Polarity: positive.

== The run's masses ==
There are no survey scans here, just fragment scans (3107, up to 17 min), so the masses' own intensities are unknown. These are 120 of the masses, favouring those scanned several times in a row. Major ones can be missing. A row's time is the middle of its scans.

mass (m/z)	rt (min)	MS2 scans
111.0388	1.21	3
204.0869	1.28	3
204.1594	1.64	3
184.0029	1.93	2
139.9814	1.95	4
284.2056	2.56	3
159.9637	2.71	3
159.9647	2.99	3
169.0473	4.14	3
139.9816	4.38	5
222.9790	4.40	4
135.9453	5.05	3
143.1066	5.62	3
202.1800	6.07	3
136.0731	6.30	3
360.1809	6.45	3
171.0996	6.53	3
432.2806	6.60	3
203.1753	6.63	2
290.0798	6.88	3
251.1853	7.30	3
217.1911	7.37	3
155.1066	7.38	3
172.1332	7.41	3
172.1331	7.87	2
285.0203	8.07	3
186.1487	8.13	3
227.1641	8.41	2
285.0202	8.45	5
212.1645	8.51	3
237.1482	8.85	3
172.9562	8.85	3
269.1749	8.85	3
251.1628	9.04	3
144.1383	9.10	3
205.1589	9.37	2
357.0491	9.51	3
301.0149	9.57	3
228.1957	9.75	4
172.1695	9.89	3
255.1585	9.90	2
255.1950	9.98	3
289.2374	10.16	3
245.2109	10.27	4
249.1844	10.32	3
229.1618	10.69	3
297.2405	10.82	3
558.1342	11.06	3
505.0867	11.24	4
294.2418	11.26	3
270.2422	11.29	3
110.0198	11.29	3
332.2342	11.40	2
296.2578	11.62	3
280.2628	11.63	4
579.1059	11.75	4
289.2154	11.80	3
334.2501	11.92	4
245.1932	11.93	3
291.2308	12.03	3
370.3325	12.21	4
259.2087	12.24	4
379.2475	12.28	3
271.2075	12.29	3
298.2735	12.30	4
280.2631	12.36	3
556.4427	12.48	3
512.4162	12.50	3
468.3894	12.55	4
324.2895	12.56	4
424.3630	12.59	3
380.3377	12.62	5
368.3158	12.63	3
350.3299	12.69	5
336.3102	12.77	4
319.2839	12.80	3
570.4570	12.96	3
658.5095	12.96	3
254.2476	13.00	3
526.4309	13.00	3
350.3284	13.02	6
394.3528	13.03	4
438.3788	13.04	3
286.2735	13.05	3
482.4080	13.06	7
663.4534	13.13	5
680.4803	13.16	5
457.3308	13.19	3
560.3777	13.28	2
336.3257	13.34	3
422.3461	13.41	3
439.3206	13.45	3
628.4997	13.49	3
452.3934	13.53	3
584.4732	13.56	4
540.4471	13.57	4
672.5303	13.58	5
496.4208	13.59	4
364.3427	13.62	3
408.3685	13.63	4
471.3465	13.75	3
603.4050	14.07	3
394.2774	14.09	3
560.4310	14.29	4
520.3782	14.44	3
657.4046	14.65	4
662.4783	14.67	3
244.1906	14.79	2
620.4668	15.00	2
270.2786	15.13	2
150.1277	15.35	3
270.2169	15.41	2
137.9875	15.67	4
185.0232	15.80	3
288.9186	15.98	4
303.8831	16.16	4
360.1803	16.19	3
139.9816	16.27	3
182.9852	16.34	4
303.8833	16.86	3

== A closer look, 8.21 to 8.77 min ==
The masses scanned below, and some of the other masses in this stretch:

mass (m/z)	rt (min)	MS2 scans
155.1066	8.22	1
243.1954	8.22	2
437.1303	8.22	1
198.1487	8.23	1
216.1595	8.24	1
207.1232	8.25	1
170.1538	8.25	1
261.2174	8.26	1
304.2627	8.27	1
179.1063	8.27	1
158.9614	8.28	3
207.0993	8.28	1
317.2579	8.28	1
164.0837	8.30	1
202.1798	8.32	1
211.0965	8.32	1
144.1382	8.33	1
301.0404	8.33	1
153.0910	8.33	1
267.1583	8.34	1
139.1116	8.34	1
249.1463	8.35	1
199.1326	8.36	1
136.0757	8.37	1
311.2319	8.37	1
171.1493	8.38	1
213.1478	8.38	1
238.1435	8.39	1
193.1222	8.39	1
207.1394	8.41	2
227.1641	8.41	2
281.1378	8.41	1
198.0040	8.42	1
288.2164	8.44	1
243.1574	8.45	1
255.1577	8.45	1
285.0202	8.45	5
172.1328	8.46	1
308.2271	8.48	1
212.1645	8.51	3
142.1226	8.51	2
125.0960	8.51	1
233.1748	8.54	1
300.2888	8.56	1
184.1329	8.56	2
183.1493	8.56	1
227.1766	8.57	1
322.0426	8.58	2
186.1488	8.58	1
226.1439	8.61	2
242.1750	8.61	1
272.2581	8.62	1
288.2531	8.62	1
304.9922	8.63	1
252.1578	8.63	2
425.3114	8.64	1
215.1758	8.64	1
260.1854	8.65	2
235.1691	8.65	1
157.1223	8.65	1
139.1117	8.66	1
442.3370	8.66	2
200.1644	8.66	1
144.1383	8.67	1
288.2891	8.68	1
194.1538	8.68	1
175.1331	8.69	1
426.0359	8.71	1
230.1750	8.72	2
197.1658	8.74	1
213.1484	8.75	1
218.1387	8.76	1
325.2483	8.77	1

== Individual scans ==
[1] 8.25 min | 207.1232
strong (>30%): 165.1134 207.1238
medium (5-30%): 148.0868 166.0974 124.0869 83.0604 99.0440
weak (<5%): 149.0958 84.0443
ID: The ion is C10H15N4O+.
Peaks: 83.0604 C4H7N2+ loss of C6H8N2O | 84.0443 C4H6NO+ loss of C6H9N3 | 124.0869 C6H10N3+ loss of C4H5NO | 148.0868 C8H10N3+ loss of C2H5NO | 165.1134 C8H13N4+ loss of C2H2O | 166.0974 C8H12N3O+ loss of C2H3N | 207.1238 C10H15N4O+ (precursor)

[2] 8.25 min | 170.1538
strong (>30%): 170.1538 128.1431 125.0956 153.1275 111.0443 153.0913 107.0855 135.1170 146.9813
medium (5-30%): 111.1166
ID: Likely formula C10H19NO ([M+H]+, ion C10H20NO+).
Peaks: 107.0855 C8H11+ | 111.1166 C8H15+ loss of C2H5NO | 125.0956 C8H13O+ loss of C2H7N | 128.1431 C8H18N+ loss of C2H2O | 135.1170 C10H15+ loss of H2O + NH3 | 153.1275 C10H17O+ loss of NH3 | 170.1538 C10H20NO+ (precursor)

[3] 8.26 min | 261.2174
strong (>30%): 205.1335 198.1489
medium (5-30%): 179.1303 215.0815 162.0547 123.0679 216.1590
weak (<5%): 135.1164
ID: The ion is C13H29N2O3+. This scan alone may not settle the call.

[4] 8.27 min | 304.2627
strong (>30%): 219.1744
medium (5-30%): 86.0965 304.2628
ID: Likely formula C20H33NO ([M+H]+, ion C20H34NO+).
Ranked candidates for C20H33NO [M+H]+: 2,6-ditert-butyl-4-(piperidin-1-ylmethyl)phenol, CC(C)(C)c1cc(CN2CCCCC2)cc(C(C)(C)C)c1O (0.39) | 2,6-ditert-butyl-4-[(cyclopentylamino)methyl]phenol, CC(C)(C)c1cc(CNC2CCCC2)cc(C(C)(C)C)c1O (0.04) | none of these (0.57)
Peaks: 86.0965 C5H12N+ | 219.1744 C15H23O+ loss of C5H11N | 304.2628 C20H34NO+ (precursor)

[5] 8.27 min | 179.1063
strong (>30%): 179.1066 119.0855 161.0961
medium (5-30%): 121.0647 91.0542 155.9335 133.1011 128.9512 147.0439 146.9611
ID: The ion is C11H15O2+.
Peaks: 91.0542 C7H7+ loss of C4H8O2 | 119.0855 C9H11+ loss of C2H4O2 | 121.0647 C8H9O+ loss of C3H6O | 133.1011 C10H13+ loss of CH2O2 | 161.0961 C11H13O+ loss of H2O | 179.1066 C11H15O2+ (precursor)

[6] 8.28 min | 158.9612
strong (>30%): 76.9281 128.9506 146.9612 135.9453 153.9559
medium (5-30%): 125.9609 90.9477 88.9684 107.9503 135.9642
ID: Reads as inorganic or metal-containing ion.

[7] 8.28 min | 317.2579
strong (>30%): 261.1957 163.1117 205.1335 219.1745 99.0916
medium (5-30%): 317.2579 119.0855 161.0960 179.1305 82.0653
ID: Best ion formula, uncertain: C20H33N2O+.
Peaks: 82.0653 C5H8N+ | 99.0916 C5H11N2+ | 119.0855 C9H11+ loss of C11H22N2O | 161.0960 C11H13O+ loss of C9H20N2 | 163.1117 C11H15O+ loss of C9H18N2 | 205.1335 C12H17N2O+ loss of C8H16 | 219.1745 C15H23O+ loss of C5H10N2 | 261.1957 C16H25N2O+ loss of C4H8 | 317.2579 C20H33N2O+ (precursor)

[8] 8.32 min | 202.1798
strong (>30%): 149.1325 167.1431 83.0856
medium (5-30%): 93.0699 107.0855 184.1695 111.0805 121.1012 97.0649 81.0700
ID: The ion is C11H24NO2+.
Peaks: 81.0700 C6H9+ | 83.0856 C6H11+ loss of C5H13NO2 | 93.0699 C7H9+ | 97.0649 C6H9O+ | 107.0855 C8H11+ | 111.0805 C7H11O+ | 121.1012 C9H13+ | 149.1325 C11H17+ loss of 2 H2O + NH3 | 167.1431 C11H19O+ loss of H2O + NH3 | 184.1695 C11H22NO+ loss of H2O

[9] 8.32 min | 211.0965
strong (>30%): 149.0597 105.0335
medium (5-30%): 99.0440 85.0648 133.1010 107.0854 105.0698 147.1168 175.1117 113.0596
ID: The ion is C11H15O4+. Class: Benzene and substituted derivatives.
Peaks: 85.0648 C5H9O+ loss of C6H6O3 | 99.0440 C5H7O2+ loss of C6H8O2 | 105.0335 C7H5O+ loss of C4H10O3 | 105.0698 C8H9+ loss of C3H6O4 | 107.0854 C8H11+ loss of C3H4O4 | 113.0596 C6H9O2+ loss of C5H6O2 | 133.1010 C10H13+ loss of CH2O4 | 149.0597 C9H9O2+ loss of C2H6O2

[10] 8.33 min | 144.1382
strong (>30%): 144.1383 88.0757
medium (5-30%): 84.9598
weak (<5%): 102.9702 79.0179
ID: Likely formula C8H17NO ([M+H]+, ion C8H18NO+). Class: Fatty Acyls.
Ranked candidates for C8H17NO [M+H]+: Octanamide, CCCCCCCC(N)=O (0.50) | none of these (0.50)
Peaks: 88.0757 C4H10NO+ loss of C4H8 | 144.1383 C8H18NO+ (precursor)

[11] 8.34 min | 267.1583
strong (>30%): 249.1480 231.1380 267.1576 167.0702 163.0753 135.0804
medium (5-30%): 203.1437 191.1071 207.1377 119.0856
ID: The ion is C15H23O4+.
Peaks: 119.0856 C9H11+ loss of C6H12O4 | 135.0804 C9H11O+ loss of C6H12O3 | 163.0753 C10H11O2+ loss of C5H12O2 | 167.0702 C9H11O3+ loss of C6H12O | 191.1071 C12H15O2+ loss of C3H8O2 | 203.1437 C14H19O+ loss of CH2O2 + H2O | 207.1377 C13H19O2+ loss of C2H4O2 | 231.1380 C15H19O2+ loss of 2 H2O | 249.1480 C15H21O3+ loss of H2O | 267.1576 C15H23O4+ (precursor)

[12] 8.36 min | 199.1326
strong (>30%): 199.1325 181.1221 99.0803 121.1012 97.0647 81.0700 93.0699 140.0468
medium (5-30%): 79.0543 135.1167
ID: Likely formula C11H18O3 ([M+H]+, ion C11H19O3+).
Peaks: 79.0543 C6H7+ loss of C5H12O3 | 81.0700 C6H9+ loss of C5H10O3 | 93.0699 C7H9+ loss of C4H10O3 | 97.0647 C6H9O+ loss of C5H10O2 | 99.0803 C6H11O+ loss of C5H8O2 | 121.1012 C9H13+ loss of C2H6O3 | 135.1167 C10H15+ loss of CH2O2 + H2O | 181.1221 C11H17O2+ loss of H2O | 199.1325 C11H19O3+ (precursor)

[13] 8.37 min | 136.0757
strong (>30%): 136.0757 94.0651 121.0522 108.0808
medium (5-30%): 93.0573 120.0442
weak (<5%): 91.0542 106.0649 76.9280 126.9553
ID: The ion is C8H10NO+.
Peaks: 91.0542 C7H7+ loss of CH3NO | 93.0573 C6H7N+• | 94.0651 C6H8N+ loss of C2H2O | 106.0649 C7H8N+ loss of CH2O | 108.0808 C7H10N+ loss of CO | 120.0442 C7H6NO+ loss of CH4 | 121.0522 C7H7NO+• | 136.0757 C8H10NO+ (precursor)

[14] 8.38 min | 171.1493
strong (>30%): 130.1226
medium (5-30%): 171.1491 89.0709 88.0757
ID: Best ion formula, uncertain: C9H19N2O+.
Peaks: 88.0757 C4H10NO+ loss of C5H9N | 89.0709 C3H9N2O+ loss of C6H10 | 130.1226 C7H16NO+ loss of C2H3N | 171.1491 C9H19N2O+ (precursor)

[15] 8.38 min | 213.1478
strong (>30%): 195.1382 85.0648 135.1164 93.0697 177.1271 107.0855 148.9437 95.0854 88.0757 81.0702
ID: Likely formula C12H20O3 ([M+H]+, ion C12H21O3+).
Peaks: 81.0702 C6H9+ loss of C6H12O3 | 85.0648 C5H9O+ loss of C7H12O2 | 93.0697 C7H9+ loss of C5H12O3 | 95.0854 C7H11+ loss of C5H10O3 | 107.0855 C8H11+ loss of C4H10O3 | 135.1164 C10H15+ loss of C2H6O3 | 177.1271 C12H17O+ loss of 2 H2O | 195.1382 C12H19O2+ loss of H2O

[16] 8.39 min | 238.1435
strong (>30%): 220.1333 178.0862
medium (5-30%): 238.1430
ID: Likely formula C13H19NO3 ([M+H]+, ion C13H20NO3+).
Ranked candidates for C13H19NO3 [M+H]+: methyl 4-[1-hydroxy-2-(propylamino)ethyl]benzoate, CCCNCC(O)c1ccc(C(=O)OC)cc1 (0.28) | 1-(1,3-benzodioxol-5-yl)-2-(propan-2-ylamino)propan-1-ol, CC(C)NC(C)C(O)c1ccc2c(c1)OCO2 (0.08) | none of these (0.64)
Peaks: 178.0862 C10H12NO2+ loss of C3H8O | 220.1333 C13H18NO2+ loss of H2O | 238.1430 C13H20NO3+ (precursor)

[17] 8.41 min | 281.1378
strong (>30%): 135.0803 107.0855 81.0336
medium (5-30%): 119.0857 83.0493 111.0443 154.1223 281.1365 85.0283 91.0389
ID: The ion is C15H21O5+.
Ranked candidates for C15H22O6 [M+H-H2O]+: Cc1ccc(C2OC(CO)C(O)C(C(O)CO)O2)cc1C (0.09) | Cc1ccc(C2OCC(O)C(C(O)C(O)CO)O2)c(C)c1 (0.05) | none of these (0.86)
Peaks: 81.0336 C5H5O+ | 83.0493 C5H7O+ loss of C10H14O4 | 85.0283 C4H5O2+ loss of C11H16O3 | 91.0389 C3H7O3+ loss of C12H14O2 | 107.0855 C8H11+ loss of C7H10O5 | 111.0443 C6H7O2+ loss of C9H14O3 | 119.0857 C9H11+ loss of C6H10O5 | 135.0803 C9H11O+ loss of C6H10O4 | 281.1365 C15H21O5+ (precursor)

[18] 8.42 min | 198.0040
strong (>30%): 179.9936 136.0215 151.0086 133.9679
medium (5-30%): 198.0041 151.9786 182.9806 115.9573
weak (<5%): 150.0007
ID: Likely formula C8H7NOS2 ([M+H]+, ion C8H8NOS2+). Class: Benzothiazoles.
Ranked candidates for C8H7NOS2 [M+H]+: 2-methylsulfinyl-1,3-benzothiazole, CS(=O)c1nc2ccccc2s1 (in silico) (0.21) | none of these (0.79)
Peaks: 136.0215 C7H6NS+ loss of CH2OS | 150.0007 C7H4NOS+ loss of CH4S | 151.0086 C7H5NOS+• | 179.9936 C8H6NS2+ loss of H2O | 182.9806 C7H5NOS2+• | 198.0041 C8H8NOS2+ (precursor)

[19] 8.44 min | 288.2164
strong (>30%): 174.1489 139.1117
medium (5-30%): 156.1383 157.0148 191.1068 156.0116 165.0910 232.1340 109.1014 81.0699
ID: Best ion formula, uncertain: C15H30NO4+.
Peaks: 81.0699 C6H9+ | 109.1014 C8H13+ loss of C7H17NO4 | 139.1117 C9H15O+ loss of C6H15NO3 | 156.1383 C9H18NO+ loss of C6H12O3 | 174.1489 C9H20NO2+ loss of C6H10O2

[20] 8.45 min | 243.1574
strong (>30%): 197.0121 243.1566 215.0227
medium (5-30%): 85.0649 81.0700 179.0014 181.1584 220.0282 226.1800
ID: By mass alone: 85.0649 C5H9O+, 81.0700 C6H9+. Formula: undetermined. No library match.

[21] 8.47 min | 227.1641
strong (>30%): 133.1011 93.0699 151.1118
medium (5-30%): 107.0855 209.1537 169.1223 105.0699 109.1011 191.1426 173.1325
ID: Likely formula C13H22O3 ([M+H]+, ion C13H23O3+).
Peaks: 93.0699 C7H9+ loss of C6H14O3 | 105.0699 C8H9+ | 107.0855 C8H11+ loss of C5H12O3 | 109.1011 C8H13+ loss of C5H10O3 | 133.1011 C10H13+ | 151.1118 C10H15O+ loss of C3H8O2 | 169.1223 C10H17O2+ loss of C3H6O | 173.1325 C13H17+ loss of 3 H2O | 191.1426 C13H19O+ loss of 2 H2O | 209.1537 C13H21O2+ loss of H2O

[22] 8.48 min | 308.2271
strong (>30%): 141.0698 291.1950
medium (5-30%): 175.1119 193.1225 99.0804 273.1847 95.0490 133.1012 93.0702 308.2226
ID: By mass alone: 99.0804 C6H11O+, 93.0702 C7H9+. Formula: undetermined. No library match.

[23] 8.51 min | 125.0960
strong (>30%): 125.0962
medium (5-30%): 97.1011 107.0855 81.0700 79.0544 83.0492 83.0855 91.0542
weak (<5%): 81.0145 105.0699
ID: The ion is C8H13O+.
Peaks: 79.0544 C6H7+ loss of C2H6O | 81.0700 C6H9+ loss of C2H4O | 83.0492 C5H7O+ loss of C3H6 | 83.0855 C6H11+ loss of C2H2O | 91.0542 C7H7+ | 97.1011 C7H13+ loss of CO | 107.0855 C8H11+ loss of H2O | 125.0962 C8H13O+ (precursor)

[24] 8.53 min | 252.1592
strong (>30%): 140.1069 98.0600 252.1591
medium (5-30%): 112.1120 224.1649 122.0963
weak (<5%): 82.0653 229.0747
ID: Likely formula C14H21NO3 ([M+H]+, ion C14H22NO3+).
Peaks: 82.0653 C5H8N+ loss of C9H14O3 | 98.0600 C5H8NO+ loss of C9H14O2 | 112.1120 C7H14N+ loss of C7H8O3 | 122.0963 C8H12N+ loss of C6H10O3 | 140.1069 C8H14NO+ loss of C6H8O2 | 224.1649 C13H22NO2+ loss of CO | 252.1591 C14H22NO3+ (precursor)

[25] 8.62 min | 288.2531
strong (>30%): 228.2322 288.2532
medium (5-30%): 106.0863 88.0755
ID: Likely formula C16H33NO3 ([M+H]+, ion C16H34NO3+).
Peaks: 88.0755 C4H10NO+ | 106.0863 C4H12NO2+ loss of C12H22O | 228.2322 C14H30NO+ loss of C2H4O2 | 288.2532 C16H34NO3+ (precursor)

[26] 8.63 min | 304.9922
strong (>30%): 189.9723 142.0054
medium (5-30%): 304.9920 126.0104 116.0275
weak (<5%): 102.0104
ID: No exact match. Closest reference: sulfamethizole, Cc1nnc(NS(=O)(=O)c2ccc(N)cc2)s1 ([M+H]+ 271.0318), shifted by +33.9610 (+Cl -H). Formula C9H9ClN4O2S2, [M+H]+. Reads as a chlorinated form. The formula is firmer than the structure.
Peaks: 102.0104 C4H5ClN+ | 116.0275 C3H6N3S+ loss of C6H4ClNO2S | 126.0104 C6H5ClN+ loss of C3H5N3O2S2 | 142.0054 C6H5ClNO+ loss of C3H5N3OS2 | 189.9723 C6H5ClNO2S+ loss of C3H5N3S | 304.9920 C9H10ClN4O2S2+ (precursor)

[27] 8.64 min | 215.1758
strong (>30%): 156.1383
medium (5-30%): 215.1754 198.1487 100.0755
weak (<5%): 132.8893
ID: Likely formula C11H22N2O2 ([M+H]+, ion C11H23N2O2+).
Peaks: 100.0755 C5H10NO+ loss of C6H13NO | 156.1383 C9H18NO+ loss of C2H5NO | 198.1487 C11H20NO2+ loss of NH3 | 215.1754 C11H23N2O2+ (precursor)

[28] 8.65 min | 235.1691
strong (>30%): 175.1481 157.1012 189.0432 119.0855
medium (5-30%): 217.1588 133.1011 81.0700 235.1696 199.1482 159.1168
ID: The ion is C15H23O2+.
Peaks: 81.0700 C6H9+ loss of C9H14O2 | 119.0855 C9H11+ loss of C6H12O2 | 133.1011 C10H13+ loss of C5H10O2 | 157.1012 C12H13+ | 159.1168 C12H15+ loss of C3H8O2 | 175.1481 C13H19+ loss of C2H4O2 | 199.1482 C15H19+ loss of 2 H2O | 217.1588 C15H21O+ loss of H2O | 235.1696 C15H23O2+ (precursor)

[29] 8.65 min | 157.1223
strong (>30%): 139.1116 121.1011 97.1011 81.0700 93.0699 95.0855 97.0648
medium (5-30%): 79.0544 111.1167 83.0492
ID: Likely formula C9H16O2 ([M+H]+, ion C9H17O2+).
Ranked candidates for C9H16O2 [M+H]+: 3-Methyl-4-octanolide, CCCCC1OC(=O)CC1C (0.18) | 4,4-dimethyl-5-propan-2-yloxolan-2-one, CC(C)C1OC(=O)CC1(C)C (0.06) | 4-butyl-4-methyloxolan-2-one, CCCCC1(C)COC(=O)C1 (0.05) | none of these (0.71)
Peaks: 79.0544 C6H7+ | 81.0700 C6H9+ loss of C3H8O2 | 83.0492 C5H7O+ loss of C4H10O | 93.0699 C7H9+ | 95.0855 C7H11+ loss of C2H6O2 | 97.0648 C6H9O+ loss of C3H8O | 97.1011 C7H13+ loss of C2H4O2 | 111.1167 C8H15+ loss of CH2O2 | 121.1011 C9H13+ loss of 2 H2O | 139.1116 C9H15O+ loss of H2O

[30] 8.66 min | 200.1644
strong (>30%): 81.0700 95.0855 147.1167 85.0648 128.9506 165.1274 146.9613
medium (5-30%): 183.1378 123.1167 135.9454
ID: The ion is C11H22NO2+.
Peaks: 81.0700 C6H9+ loss of C5H13NO2 | 85.0648 C5H9O+ loss of C6H13NO | 95.0855 C7H11+ loss of C4H11NO2 | 123.1167 C9H15+ loss of C2H7NO2 | 147.1167 C11H15+ loss of 2 H2O + NH3 | 165.1274 C11H17O+ loss of H2O + NH3 | 183.1378 C11H19O2+ loss of NH3

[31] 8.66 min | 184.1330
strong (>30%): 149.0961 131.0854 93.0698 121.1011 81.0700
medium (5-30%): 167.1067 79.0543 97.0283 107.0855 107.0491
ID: The ion is C10H18NO2+.
Peaks: 79.0543 C6H7+ loss of C4H11NO2 | 81.0700 C6H9+ loss of C4H9NO2 | 93.0698 C7H9+ loss of C3H9NO2 | 97.0283 C5H5O2+ loss of C5H13N | 107.0491 C7H7O+ | 107.0855 C8H11+ loss of C2H7NO2 | 121.1011 C9H13+ loss of CH5NO2 | 131.0854 C10H11+ loss of 2 H2O + NH3 | 149.0961 C10H13O+ loss of H2O + NH3 | 167.1067 C10H15O2+ loss of NH3

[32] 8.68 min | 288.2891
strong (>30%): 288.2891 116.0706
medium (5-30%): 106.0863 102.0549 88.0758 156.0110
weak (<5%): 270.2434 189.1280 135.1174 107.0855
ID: The ion is C17H38NO2+.

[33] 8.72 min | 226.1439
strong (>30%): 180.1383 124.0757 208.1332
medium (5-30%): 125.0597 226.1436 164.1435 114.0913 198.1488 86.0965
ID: Likely formula C12H19NO3 ([M+H]+, ion C12H20NO3+).
Peaks: 86.0965 C5H12N+ loss of C7H8O3 | 114.0913 C6H12NO+ loss of C6H8O2 | 124.0757 C7H10NO+ loss of C5H10O2 | 125.0597 C7H9O2+ loss of C5H11NO | 164.1435 C11H18N+ loss of CH2O3 | 180.1383 C11H18NO+ loss of CH2O2 | 198.1488 C11H20NO2+ loss of CO | 208.1332 C12H18NO2+ loss of H2O | 226.1436 C12H20NO3+ (precursor)

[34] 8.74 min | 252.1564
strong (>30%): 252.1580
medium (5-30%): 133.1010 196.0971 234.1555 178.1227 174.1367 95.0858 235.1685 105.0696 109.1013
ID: Likely formula C12H23NO3 ([M+Na]+, ion C12H23NNaO3+). Class: Fatty Acyls. Another ion of the same compound would help confirm this.
Peaks: 95.0858 C7H11+ loss of C5H12NNaO3 | 105.0696 C8H9+ | 109.1013 C8H13+ loss of C4H10NNaO3 | 133.1010 C10H13+ | 178.1227 C11H16NO+ | 252.1580 C12H23NNaO3+ (precursor)

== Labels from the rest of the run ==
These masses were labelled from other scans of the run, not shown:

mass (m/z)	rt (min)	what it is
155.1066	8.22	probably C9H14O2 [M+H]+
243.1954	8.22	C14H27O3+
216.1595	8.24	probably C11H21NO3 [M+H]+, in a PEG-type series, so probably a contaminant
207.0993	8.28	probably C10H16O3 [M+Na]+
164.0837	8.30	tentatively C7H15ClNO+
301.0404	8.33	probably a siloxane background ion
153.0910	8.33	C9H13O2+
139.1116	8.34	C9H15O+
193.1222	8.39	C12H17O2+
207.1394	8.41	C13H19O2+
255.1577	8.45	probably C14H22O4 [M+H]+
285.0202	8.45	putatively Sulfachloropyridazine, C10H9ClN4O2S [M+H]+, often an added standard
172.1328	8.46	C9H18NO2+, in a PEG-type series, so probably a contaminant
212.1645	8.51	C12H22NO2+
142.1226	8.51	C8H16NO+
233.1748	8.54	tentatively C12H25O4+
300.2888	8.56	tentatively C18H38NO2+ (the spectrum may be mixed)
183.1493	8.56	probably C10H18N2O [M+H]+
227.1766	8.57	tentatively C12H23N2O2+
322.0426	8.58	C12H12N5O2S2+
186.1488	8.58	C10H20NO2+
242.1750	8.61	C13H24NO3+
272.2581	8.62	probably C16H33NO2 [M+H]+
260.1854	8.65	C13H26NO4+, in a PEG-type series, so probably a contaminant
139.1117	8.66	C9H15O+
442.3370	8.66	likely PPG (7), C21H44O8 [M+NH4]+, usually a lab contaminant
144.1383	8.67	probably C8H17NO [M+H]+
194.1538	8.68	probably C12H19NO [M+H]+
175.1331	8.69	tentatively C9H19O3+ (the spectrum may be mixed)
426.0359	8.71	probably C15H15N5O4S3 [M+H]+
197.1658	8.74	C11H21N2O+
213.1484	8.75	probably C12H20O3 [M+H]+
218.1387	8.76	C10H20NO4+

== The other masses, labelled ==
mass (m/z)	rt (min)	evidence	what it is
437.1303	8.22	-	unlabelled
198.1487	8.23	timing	probably [M+H-H2O]+ of the molecule that gives 216.1595 (C11H21NO3), in a PEG-type series, so probably a contaminant
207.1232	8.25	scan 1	C10H15N4O+
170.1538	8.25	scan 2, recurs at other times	probably C10H19NO [M+H]+ (perhaps background, or a peak's tail)
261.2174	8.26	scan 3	probably C13H29N2O3+
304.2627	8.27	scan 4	probably C20H33NO [M+H]+
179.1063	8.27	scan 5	C11H15O2+
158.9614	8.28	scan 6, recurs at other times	probably an inorganic or metal-containing ion (perhaps background, or a peak's tail)
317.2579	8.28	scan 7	tentatively C20H33N2O+
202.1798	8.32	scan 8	C11H24NO2+
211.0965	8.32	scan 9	C11H15O4+
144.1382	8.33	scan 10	probably C8H17NO [M+H]+
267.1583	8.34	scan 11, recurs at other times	C15H23O4+ (perhaps background, or a peak's tail)
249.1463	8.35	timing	probably [M+Na]+ of the molecule that gives 227.1641 (C13H22O3)
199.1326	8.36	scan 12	probably C11H18O3 [M+H]+
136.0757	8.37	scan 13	C8H10NO+
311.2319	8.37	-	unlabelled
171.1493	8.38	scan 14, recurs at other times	tentatively C9H19N2O+ (perhaps background, or a peak's tail)
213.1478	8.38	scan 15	probably C12H20O3 [M+H]+
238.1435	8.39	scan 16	probably C13H19NO3 [M+H]+
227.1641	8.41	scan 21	probably C13H22O3 [M+H]+
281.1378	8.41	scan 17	C15H21O5+
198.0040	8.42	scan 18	probably C8H7NOS2 [M+H]+
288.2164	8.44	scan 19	tentatively C15H30NO4+
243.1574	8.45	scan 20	unlabelled
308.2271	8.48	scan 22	unlabelled
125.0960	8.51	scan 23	C8H13O+
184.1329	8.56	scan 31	C10H18NO2+
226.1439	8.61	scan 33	probably C12H19NO3 [M+H]+
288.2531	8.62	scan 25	probably C16H33NO3 [M+H]+
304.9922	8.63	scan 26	probably C9H9ClN4O2S2 [M+H]+
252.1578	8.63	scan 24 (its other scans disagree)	probably C14H21NO3 [M+H]+
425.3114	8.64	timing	probably [M+H]+ of the molecule that gives 442.3370 (likely PPG (7)), usually a lab contaminant
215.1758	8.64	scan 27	probably C11H22N2O2 [M+H]+
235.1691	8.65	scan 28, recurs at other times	C15H23O2+ (perhaps background, or a peak's tail)
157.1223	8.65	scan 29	probably C9H16O2 [M+H]+
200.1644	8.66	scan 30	C11H22NO2+
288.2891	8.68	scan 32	probably C17H38NO2+
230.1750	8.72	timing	probably [M+NH4]+ of the molecule that gives 213.1484 (C12H20O3)
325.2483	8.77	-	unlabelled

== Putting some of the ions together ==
- At 8.24 min, 2 masses probably come from one molecule, C11H21NO3, in a PEG-type series, so probably a contaminant: 216.1595 [M+H]+ and 198.1487 [M+H-H2O]+.
- At 8.41 min, 2 masses probably come from one molecule, C13H22O3: 227.1641 [M+H]+ and 249.1463 [M+Na]+.
- At 8.66 min, 2 masses probably come from one molecule, likely PPG (7) (C21H44O8), usually a lab contaminant: 442.3370 [M+NH4]+ and 425.3114 [M+H]+.
- At 8.75 min, 2 masses probably come from one molecule, C12H20O3: 213.1484 [M+H]+ and 230.1750 [M+NH4]+.